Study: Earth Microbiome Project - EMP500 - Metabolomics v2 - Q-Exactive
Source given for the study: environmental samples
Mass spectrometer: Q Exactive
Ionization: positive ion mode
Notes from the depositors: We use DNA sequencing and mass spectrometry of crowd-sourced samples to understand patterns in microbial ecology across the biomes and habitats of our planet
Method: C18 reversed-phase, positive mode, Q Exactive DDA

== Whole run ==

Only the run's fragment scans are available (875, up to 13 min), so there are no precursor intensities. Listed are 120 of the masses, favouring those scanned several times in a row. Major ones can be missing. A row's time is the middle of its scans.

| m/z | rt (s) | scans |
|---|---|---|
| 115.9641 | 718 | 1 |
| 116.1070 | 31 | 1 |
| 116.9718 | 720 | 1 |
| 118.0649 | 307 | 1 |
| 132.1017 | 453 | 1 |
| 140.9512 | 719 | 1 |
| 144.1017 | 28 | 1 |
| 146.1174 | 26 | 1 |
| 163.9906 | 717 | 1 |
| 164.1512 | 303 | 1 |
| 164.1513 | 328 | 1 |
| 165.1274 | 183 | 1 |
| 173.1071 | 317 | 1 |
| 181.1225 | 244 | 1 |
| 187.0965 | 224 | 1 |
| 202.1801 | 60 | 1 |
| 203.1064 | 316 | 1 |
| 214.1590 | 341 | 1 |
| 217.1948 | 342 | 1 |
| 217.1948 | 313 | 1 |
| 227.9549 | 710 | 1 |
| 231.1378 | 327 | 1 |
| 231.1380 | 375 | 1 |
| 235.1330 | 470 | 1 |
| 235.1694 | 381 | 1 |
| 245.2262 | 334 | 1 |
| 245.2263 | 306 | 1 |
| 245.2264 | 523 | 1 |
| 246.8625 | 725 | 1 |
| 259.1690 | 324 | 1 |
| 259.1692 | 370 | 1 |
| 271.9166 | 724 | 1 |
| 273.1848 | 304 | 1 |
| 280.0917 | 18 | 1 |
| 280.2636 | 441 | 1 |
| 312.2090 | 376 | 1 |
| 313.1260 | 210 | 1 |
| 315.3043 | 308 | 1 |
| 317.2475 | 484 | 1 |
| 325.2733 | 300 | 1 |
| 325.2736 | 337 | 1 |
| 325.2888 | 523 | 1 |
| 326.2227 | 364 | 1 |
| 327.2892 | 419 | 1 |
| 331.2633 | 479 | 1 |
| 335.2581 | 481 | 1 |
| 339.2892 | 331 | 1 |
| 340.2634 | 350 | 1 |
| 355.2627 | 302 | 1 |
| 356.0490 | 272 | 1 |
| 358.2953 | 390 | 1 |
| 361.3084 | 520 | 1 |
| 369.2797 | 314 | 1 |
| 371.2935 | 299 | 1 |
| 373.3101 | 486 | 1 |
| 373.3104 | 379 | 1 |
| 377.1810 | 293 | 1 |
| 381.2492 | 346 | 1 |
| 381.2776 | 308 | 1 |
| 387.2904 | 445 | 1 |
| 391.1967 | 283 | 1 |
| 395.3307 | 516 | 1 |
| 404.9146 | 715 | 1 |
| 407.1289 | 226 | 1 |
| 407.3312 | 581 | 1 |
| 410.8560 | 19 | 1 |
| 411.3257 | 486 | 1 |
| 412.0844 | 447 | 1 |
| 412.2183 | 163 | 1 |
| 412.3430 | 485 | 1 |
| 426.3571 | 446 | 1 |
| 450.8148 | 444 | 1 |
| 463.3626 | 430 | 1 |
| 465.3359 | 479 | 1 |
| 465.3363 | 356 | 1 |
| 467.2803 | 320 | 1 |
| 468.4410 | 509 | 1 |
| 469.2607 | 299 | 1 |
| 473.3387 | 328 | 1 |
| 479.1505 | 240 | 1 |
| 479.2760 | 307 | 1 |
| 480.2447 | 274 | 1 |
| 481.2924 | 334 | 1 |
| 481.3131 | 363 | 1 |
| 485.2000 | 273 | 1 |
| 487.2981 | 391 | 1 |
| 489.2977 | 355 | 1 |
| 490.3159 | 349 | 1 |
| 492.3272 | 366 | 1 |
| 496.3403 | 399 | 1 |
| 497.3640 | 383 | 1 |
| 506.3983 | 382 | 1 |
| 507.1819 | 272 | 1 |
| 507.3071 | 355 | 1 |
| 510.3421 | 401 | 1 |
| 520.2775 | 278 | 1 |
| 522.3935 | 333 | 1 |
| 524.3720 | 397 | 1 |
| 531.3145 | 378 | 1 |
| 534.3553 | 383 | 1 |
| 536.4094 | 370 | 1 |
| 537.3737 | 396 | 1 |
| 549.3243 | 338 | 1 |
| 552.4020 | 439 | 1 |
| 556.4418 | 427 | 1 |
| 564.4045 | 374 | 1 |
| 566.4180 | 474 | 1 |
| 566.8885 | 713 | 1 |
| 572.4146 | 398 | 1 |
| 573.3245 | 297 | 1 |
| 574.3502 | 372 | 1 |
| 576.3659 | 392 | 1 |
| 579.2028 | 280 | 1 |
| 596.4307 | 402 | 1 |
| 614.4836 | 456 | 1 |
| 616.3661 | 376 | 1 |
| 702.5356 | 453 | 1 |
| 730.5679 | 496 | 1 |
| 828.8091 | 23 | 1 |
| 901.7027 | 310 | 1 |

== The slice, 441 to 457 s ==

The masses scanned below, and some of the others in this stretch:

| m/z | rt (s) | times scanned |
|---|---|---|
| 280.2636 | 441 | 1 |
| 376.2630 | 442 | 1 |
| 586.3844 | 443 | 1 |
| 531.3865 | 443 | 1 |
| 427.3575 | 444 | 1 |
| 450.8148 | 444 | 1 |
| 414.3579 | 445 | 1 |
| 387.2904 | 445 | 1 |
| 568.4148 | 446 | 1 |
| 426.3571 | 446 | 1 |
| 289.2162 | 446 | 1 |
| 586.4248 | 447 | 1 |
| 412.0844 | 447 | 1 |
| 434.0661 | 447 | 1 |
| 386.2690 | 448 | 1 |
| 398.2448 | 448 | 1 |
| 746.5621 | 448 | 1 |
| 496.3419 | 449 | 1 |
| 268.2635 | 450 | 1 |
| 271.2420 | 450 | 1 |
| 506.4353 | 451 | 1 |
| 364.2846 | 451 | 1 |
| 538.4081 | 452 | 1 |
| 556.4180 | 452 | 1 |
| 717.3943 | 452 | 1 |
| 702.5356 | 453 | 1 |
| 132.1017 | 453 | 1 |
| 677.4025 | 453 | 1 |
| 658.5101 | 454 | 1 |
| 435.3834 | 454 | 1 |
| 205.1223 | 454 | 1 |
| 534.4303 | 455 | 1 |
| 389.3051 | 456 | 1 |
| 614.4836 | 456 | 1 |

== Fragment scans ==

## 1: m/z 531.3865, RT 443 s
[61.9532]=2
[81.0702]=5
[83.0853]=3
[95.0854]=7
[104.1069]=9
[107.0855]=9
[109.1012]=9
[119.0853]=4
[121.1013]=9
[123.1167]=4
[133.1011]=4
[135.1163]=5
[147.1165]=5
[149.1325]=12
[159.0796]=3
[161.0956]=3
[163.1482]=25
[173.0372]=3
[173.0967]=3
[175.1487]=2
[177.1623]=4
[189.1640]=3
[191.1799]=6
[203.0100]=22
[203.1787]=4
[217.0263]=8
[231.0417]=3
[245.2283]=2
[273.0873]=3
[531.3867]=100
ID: Ion C27H56NaO8+, likely [M+Na]+ of C27H56O8; structure open. Another ion of the same compound would help confirm this.
Annotated peaks:
  531.3867: precursor
  203.1787: C15H23+
  191.1799: C14H23+
  189.1640: C14H21+
  175.1487: C13H19+
  173.0967: C12H13O+
  163.1482: C12H19+
  161.0956: C11H13O+
  159.0796: C11H11O+
  149.1325: C11H17+
  147.1165: C11H15+
  133.1011: C10H13+
  123.1167: C9H15+
  119.0853: C9H11+
  109.1012: C8H13+
  107.0855: C8H11+
  95.0854: C7H11+
  83.0853: C6H11+
  81.0702: C6H9+

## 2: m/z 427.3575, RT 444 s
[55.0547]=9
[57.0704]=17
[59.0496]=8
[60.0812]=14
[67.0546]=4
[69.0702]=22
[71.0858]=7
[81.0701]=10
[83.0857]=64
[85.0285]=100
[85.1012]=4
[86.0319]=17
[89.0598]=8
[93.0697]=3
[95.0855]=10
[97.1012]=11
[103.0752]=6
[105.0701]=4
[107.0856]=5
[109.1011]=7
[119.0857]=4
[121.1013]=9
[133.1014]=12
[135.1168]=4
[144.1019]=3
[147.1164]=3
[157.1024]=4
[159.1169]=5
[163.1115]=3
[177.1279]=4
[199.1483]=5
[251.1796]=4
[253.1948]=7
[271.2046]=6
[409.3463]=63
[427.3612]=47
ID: Ion formula probably C29H47O2+. This scan alone may not settle the call.
Annotated peaks:
  427.3612: precursor
  409.3463: C29H45O+
  271.2046: C19H27O+
  253.1948: C19H25+
  199.1483: C15H19+
  159.1169: C12H15+
  133.1014: C10H13+
  119.0857: C9H11+
  109.1011: C8H13+
  107.0856: C8H11+
  105.0701: C8H9+
  103.0752: C5H11O2+
  97.1012: C7H13+
  95.0855: C7H11+
  85.1012: C6H13+
  85.0285: C4H5O2+
  83.0857: C6H11+
  81.0701: C6H9+
  71.0858: C5H11+
  69.0702: C5H9+
  59.0496: C3H7O+
  57.0704: C4H9+
  55.0547: C4H7+

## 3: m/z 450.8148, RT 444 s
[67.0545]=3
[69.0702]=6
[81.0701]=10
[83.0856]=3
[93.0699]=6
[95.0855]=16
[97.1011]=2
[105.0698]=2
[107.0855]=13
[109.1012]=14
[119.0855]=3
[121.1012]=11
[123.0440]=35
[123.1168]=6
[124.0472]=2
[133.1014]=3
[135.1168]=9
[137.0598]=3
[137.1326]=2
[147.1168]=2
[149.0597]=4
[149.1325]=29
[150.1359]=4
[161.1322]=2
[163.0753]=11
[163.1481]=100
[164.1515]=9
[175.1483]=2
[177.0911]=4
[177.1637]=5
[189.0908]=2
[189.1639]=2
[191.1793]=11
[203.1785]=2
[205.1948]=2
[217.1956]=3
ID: Small ions: 163.1481 C12H19+, 149.1325 C11H17+, 123.1168 C9H15+, 123.0440 C7H7O2+, 109.1012 C8H13+, 107.0855 C8H11+, 95.0855 C7H11+, 93.0699 C7H9+, 81.0701 C6H9+, 69.0702 C5H9+.

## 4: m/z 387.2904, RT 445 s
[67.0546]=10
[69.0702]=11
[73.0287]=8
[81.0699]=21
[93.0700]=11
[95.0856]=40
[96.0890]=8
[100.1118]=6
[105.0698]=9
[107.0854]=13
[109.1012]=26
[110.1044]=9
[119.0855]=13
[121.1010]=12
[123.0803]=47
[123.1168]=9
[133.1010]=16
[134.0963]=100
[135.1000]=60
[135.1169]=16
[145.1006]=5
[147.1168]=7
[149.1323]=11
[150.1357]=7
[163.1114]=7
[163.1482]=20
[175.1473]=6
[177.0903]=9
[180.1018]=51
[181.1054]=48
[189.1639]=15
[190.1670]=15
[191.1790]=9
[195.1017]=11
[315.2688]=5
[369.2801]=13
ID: Ion formula probably C25H39O3+. This scan alone may not settle the call.
Annotated peaks:
  369.2801: C25H37O2+
  315.2688: C22H35O+
  195.1017: C11H15O3+
  191.1790: C14H23+
  189.1639: C14H21+
  177.0903: C11H13O2+
  175.1473: C13H19+
  163.1482: C12H19+
  163.1114: C11H15O+
  149.1323: C11H17+
  147.1168: C11H15+
  145.1006: C11H13+
  133.1010: C10H13+
  123.1168: C9H15+
  123.0803: C8H11O+
  119.0855: C9H11+
  109.1012: C8H13+
  107.0854: C8H11+
  105.0698: C8H9+
  95.0856: C7H11+
  93.0700: C7H9+
  81.0699: C6H9+
  73.0287: C3H5O2+
  69.0702: C5H9+
  67.0546: C5H7+

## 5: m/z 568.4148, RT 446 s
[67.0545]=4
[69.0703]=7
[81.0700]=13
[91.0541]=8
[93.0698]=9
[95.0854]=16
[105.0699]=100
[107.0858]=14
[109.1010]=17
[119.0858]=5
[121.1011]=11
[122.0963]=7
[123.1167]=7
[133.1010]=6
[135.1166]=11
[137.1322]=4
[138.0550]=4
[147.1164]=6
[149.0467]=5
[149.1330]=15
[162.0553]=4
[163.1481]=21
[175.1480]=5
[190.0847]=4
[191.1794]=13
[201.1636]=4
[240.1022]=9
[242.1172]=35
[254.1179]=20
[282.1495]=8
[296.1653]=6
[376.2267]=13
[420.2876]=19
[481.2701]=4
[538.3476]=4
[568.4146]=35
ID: Formula candidates: C39H54NO2+ 0.79. Under C39H54NO2+: assigned ions: 376.2267 C25H30NO2+, 296.1653 C19H22NO2+, 282.1495 C18H20NO2+, 254.1179 C16H16NO2+, 242.1172 C15H16NO2+, 240.1022 C15H14NO2+, 201.1636 C15H21+, 191.1794 C14H23+, 175.1480 C13H19+, 163.1481 C12H19+, 162.0553 C9H8NO2+, 149.1330 C11H17+, 147.1164 C11H15+, 138.0550 C7H8NO2+, 133.1010 C10H13+, 123.1167 C9H15+, 122.0963 C8H12N+, 119.0858 C9H11+, 109.1010 C8H13+, 107.0858 C8H11+, 105.0699 C8H9+, 95.0854 C7H11+, 93.0698 C7H9+, 91.0541 C7H7+, 81.0700 C6H9+, 69.0703 C5H9+.

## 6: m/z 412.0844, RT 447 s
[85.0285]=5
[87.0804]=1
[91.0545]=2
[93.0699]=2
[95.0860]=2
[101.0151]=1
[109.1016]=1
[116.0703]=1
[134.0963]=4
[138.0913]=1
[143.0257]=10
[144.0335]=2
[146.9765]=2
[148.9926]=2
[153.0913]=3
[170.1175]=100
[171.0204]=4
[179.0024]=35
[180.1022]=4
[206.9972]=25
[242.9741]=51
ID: Small ions: 170.1175 C9H16NO2+.

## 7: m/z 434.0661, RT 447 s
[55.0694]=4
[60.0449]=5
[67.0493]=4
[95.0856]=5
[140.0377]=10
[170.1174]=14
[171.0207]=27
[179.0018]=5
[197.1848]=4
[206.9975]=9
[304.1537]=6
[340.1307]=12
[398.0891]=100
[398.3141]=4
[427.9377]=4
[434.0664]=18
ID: Losses from the precursor: HCl to 398.0891. Small ions: 170.1174 C9H16NO2+, 60.0449 C2H6NO+.

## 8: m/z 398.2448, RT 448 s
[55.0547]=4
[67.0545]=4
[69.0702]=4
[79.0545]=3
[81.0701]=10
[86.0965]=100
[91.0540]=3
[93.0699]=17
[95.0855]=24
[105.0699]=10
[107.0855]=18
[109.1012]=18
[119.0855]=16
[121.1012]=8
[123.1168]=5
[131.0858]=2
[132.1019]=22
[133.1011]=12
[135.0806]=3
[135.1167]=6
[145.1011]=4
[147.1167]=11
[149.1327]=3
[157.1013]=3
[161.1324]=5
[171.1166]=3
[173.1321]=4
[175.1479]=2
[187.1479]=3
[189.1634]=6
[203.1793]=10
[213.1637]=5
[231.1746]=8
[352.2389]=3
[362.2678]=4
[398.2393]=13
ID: Formula candidates: C23H32N3O3+ 0.48; C21H37NO4P+ 0.24. Small ions: 161.1324 C12H17+, 147.1167 C11H15+, 133.1011 C10H13+, 132.1019 C6H14NO2+, 123.1168 C9H15+, 119.0855 C9H11+, 109.1012 C8H13+, 107.0855 C8H11+, 105.0699 C8H9+, 95.0855 C7H11+, 93.0699 C7H9+, 86.0965 C5H12N+, 81.0701 C6H9+. Possible markers: 86.0965 (leucine or isoleucine immonium).

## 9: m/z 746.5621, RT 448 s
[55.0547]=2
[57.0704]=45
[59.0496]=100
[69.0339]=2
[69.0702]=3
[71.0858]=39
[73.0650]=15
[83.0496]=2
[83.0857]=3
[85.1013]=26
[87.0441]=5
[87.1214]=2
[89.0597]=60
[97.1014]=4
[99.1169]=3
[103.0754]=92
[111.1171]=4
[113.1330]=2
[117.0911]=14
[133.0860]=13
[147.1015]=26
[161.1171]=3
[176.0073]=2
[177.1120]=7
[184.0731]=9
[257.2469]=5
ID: [M+NH4]+ of C37H76O13; a weak lead is CCCCCCCCCCCCOCCOCCOCCOCCOCCOCCOCCOCCOCCOCCOCCOCCOC or something close to it. Likely class: Organooxygen compounds.
Annotated peaks:
  257.2469: C16H33O2+
  177.1120: C8H17O4+
  147.1015: C7H15O3+
  133.0860: C6H13O3+
  117.0911: C6H13O2+
  103.0754: C5H11O2+
  97.1014: C7H13+
  89.0597: C4H9O2+
  87.0441: C4H7O2+
  85.1013: C6H13+
  73.0650: C4H9O+
  71.0858: C5H11+
  59.0496: C3H7O+
  57.0704: C4H9+

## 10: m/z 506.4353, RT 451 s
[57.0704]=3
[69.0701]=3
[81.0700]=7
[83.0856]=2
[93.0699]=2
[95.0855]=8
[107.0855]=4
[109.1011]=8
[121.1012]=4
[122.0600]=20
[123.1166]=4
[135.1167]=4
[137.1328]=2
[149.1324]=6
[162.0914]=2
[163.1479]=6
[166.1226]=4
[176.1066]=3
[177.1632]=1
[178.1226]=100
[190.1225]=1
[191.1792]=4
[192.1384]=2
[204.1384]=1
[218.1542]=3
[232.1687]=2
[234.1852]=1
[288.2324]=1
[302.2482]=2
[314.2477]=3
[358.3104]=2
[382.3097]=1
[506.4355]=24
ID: Formula candidates: C35H56NO+ 0.89. Under C35H56NO+: peaks explained: 178.1226 C11H16NO+, 166.1226 C10H16NO+, 163.1479 C12H19+, 149.1324 C11H17+, 122.0600 C7H8NO+, 109.1011 C8H13+, 107.0855 C8H11+, 95.0855 C7H11+, 81.0700 C6H9+.

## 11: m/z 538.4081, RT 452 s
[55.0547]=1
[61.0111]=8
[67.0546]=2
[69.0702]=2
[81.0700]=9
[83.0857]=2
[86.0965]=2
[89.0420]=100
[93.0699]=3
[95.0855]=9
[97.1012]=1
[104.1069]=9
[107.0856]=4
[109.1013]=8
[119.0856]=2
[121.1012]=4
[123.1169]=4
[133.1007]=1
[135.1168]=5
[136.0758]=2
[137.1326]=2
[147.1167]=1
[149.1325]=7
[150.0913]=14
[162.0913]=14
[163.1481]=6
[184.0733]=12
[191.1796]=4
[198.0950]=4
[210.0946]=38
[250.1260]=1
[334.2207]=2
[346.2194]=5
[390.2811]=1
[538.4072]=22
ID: Formula candidates: C35H56NOS+ 0.68. Top candidate: [M+H]+ of C35H55NOS. Under C35H56NOS+: assigned ions: 346.2194 C21H32NOS+, 210.0946 C11H16NOS+, 198.0950 C10H16NOS+, 163.1481 C12H19+, 162.0913 C10H12NO+, 150.0913 C9H12NO+, 149.1325 C11H17+, 109.1013 C8H13+, 107.0856 C8H11+, 104.1069 C5H14NO+, 95.0855 C7H11+, 89.0420 C4H9S+, 81.0700 C6H9+, 61.0111 C2H5S+.

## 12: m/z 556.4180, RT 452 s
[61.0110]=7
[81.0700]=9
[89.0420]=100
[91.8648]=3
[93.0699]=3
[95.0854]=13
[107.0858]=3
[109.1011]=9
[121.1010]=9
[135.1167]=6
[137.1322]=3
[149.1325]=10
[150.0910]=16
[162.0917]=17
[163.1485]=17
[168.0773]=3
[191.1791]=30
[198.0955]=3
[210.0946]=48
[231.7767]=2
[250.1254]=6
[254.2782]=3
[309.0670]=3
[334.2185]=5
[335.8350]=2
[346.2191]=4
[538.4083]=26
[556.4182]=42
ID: Formula candidates: C35H58NO2S+ 0.54. Under C35H58NO2S+: assigned ions: 538.4083 C35H56NOS+, 250.1254 C14H20NOS+, 210.0946 C11H16NOS+, 191.1791 C14H23+, 163.1485 C12H19+, 162.0917 C10H12NO+, 150.0910 C9H12NO+, 149.1325 C11H17+, 109.1011 C8H13+, 95.0854 C7H11+, 89.0420 C4H9S+, 81.0700 C6H9+, 61.0110 C2H5S+. Losses from the precursor: H2O to 538.4083.

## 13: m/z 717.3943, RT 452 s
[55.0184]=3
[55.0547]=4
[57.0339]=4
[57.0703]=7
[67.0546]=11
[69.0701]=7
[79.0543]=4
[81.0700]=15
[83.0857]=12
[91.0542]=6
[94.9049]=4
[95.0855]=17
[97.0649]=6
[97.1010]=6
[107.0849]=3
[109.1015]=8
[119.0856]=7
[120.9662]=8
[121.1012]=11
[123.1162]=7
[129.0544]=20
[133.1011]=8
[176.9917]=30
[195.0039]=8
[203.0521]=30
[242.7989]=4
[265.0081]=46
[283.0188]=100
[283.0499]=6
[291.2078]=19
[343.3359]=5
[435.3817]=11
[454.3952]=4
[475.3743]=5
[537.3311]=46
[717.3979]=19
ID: Losses from the precursor: C6H12O6 to 537.3311. Small ions: 133.1011 C10H13+, 129.0544 C6H9O3+, 123.1162 C9H15+, 119.0856 C9H11+, 109.1015 C8H13+, 97.1010 C7H13+, 97.0649 C6H9O+, 95.0855 C7H11+, 91.0542 C7H7+, 83.0857 C6H11+, 81.0700 C6H9+, 69.0701 C5H9+, 67.0546 C5H7+, 57.0703 C4H9+.

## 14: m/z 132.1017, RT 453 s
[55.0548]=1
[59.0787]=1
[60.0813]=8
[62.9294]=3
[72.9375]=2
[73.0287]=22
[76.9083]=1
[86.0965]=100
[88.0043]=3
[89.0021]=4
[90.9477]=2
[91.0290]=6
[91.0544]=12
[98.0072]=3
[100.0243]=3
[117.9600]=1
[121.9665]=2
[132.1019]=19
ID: Ion C6H14NO2+, likely [M+H]+ of C6H13NO2; structure open.
Possible structures for C6H13NO2 [M+H]+ (probability):
  Leucine, CC(C)CC(N)C(=O)O: 0.21
  other: 0.79
Annotated peaks:
  132.1019: precursor
  86.0965: C5H12N+
  73.0287: C3H5O2+
  60.0813: C3H10N+

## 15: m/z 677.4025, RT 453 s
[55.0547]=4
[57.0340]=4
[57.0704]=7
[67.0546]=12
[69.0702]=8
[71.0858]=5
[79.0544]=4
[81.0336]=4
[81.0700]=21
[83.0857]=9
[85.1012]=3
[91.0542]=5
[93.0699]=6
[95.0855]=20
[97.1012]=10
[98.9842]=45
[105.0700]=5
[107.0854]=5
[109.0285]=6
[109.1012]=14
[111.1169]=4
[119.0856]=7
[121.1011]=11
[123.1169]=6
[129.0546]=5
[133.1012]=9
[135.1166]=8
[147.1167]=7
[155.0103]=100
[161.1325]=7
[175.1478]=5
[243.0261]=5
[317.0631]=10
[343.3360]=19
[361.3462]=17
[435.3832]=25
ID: Formula candidates: C34H62O11P+ 0.39; C39H58NaO8+ 0.10. Small ions: 161.1325 C12H17+, 147.1167 C11H15+, 133.1012 C10H13+, 129.0546 C6H9O3+, 123.1169 C9H15+, 119.0856 C9H11+, 109.1012 C8H13+, 109.0285 C6H5O2+, 107.0854 C8H11+, 105.0700 C8H9+, 97.1012 C7H13+, 95.0855 C7H11+, 93.0699 C7H9+, 91.0542 C7H7+, 83.0857 C6H11+, 81.0700 C6H9+, 71.0858 C5H11+, 69.0702 C5H9+, 67.0546 C5H7+, 57.0704 C4H9+.

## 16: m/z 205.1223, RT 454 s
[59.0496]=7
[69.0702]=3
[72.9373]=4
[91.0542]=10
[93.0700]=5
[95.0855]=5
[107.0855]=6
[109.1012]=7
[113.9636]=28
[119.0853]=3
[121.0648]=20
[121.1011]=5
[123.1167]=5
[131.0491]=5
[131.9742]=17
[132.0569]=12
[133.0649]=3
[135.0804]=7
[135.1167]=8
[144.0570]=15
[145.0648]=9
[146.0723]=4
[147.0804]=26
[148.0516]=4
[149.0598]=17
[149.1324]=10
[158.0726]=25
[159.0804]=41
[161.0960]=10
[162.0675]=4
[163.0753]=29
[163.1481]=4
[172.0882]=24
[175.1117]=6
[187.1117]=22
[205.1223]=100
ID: The ion is C13H17O2+.
Annotated peaks:
  205.1223: precursor
  187.1117: C13H15O+
  175.1117: C12H15O+
  172.0882: C12H12O+•
  163.0753: C10H11O2+
  161.0960: C11H13O+
  159.0804: C11H11O+
  158.0726: C11H10O+•
  149.1324: C11H17+
  149.0598: C9H9O2+
  147.0804: C10H11O+
  145.0648: C10H9O+
  144.0570: C10H8O+•
  135.0804: C9H11O+
  133.0649: C9H9O+
  132.0569: C9H8O+•
  131.0491: C9H7O+
  123.1167: C9H15+
  121.0648: C8H9O+
  119.0853: C9H11+
  109.1012: C8H13+
  107.0855: C8H11+
  95.0855: C7H11+
  93.0700: C7H9+
  91.0542: C7H7+
  69.0702: C5H9+
  59.0496: C3H7O+

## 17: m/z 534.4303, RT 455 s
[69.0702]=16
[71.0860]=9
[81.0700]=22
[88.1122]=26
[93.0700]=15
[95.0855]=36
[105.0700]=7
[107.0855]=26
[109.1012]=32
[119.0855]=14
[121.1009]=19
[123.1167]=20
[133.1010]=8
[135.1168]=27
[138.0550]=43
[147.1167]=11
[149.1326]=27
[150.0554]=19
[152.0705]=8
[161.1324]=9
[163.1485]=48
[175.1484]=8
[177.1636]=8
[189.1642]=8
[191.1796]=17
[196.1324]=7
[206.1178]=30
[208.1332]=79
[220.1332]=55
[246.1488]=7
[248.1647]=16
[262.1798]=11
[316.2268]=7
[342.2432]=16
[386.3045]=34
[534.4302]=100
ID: The ion is C36H56NO2+. Likely class: Prenol lipids.
Annotated peaks:
  534.4302: precursor
  386.3045: C25H40NO2+
  342.2432: C22H32NO2+
  316.2268: C20H30NO2+
  262.1798: C16H24NO2+
  248.1647: C15H22NO2+
  246.1488: C15H20NO2+
  220.1332: C13H18NO2+
  208.1332: C12H18NO2+
  206.1178: C12H16NO2+
  196.1324: C11H18NO2+
  191.1796: C14H23+
  189.1642: C14H21+
  177.1636: C13H21+
  175.1484: C13H19+
  163.1485: C12H19+
  161.1324: C12H17+
  152.0705: C8H10NO2+
  150.0554: C8H8NO2+
  149.1326: C11H17+
  147.1167: C11H15+
  138.0550: C7H8NO2+
  133.1010: C10H13+
  123.1167: C9H15+
  119.0855: C9H11+
  109.1012: C8H13+
  107.0855: C8H11+
  105.0700: C8H9+
  95.0855: C7H11+
  93.0700: C7H9+
  88.1122: C5H14N+
  81.0700: C6H9+
  71.0860: C5H11+
  69.0702: C5H9+

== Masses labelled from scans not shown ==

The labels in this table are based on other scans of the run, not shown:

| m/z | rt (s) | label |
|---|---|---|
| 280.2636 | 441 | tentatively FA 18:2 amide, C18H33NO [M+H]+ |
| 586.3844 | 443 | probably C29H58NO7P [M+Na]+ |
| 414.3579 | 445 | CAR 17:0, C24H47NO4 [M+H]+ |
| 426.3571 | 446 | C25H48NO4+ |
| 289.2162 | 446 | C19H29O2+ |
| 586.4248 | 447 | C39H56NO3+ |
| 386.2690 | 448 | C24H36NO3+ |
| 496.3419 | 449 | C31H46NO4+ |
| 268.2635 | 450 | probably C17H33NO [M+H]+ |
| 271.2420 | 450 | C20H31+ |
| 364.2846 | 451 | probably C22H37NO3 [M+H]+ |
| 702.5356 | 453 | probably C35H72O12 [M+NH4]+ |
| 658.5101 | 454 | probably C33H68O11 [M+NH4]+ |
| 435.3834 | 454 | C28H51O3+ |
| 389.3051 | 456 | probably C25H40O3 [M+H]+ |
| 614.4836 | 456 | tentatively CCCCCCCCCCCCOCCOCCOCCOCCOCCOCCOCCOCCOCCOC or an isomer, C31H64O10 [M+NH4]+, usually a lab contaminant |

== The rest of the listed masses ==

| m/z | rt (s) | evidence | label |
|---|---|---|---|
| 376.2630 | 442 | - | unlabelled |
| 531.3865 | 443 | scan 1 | probably C27H56O8 [M+Na]+ |
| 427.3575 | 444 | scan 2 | tentatively C29H47O2+ |
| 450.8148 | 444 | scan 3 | unlabelled |
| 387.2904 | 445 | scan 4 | tentatively C25H39O3+ |
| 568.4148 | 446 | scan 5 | unlabelled |
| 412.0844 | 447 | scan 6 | unlabelled |
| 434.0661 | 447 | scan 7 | unlabelled |
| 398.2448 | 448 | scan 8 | unlabelled |
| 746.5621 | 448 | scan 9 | tentatively CCCCCCCCCCCCOCCOCCOCCOCCOCCOCCOCCOCCOCCOCCOCCOCCOC or an isomer, C37H76O13 [M+NH4]+, usually a lab contaminant |
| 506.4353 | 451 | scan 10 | unlabelled |
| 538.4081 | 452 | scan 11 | unlabelled |
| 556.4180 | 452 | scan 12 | unlabelled |
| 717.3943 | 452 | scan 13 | unlabelled |
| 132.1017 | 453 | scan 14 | probably C6H13NO2 [M+H]+ |
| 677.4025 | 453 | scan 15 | unlabelled |
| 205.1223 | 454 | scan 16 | C13H17O2+ |
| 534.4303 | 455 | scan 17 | C36H56NO2+ |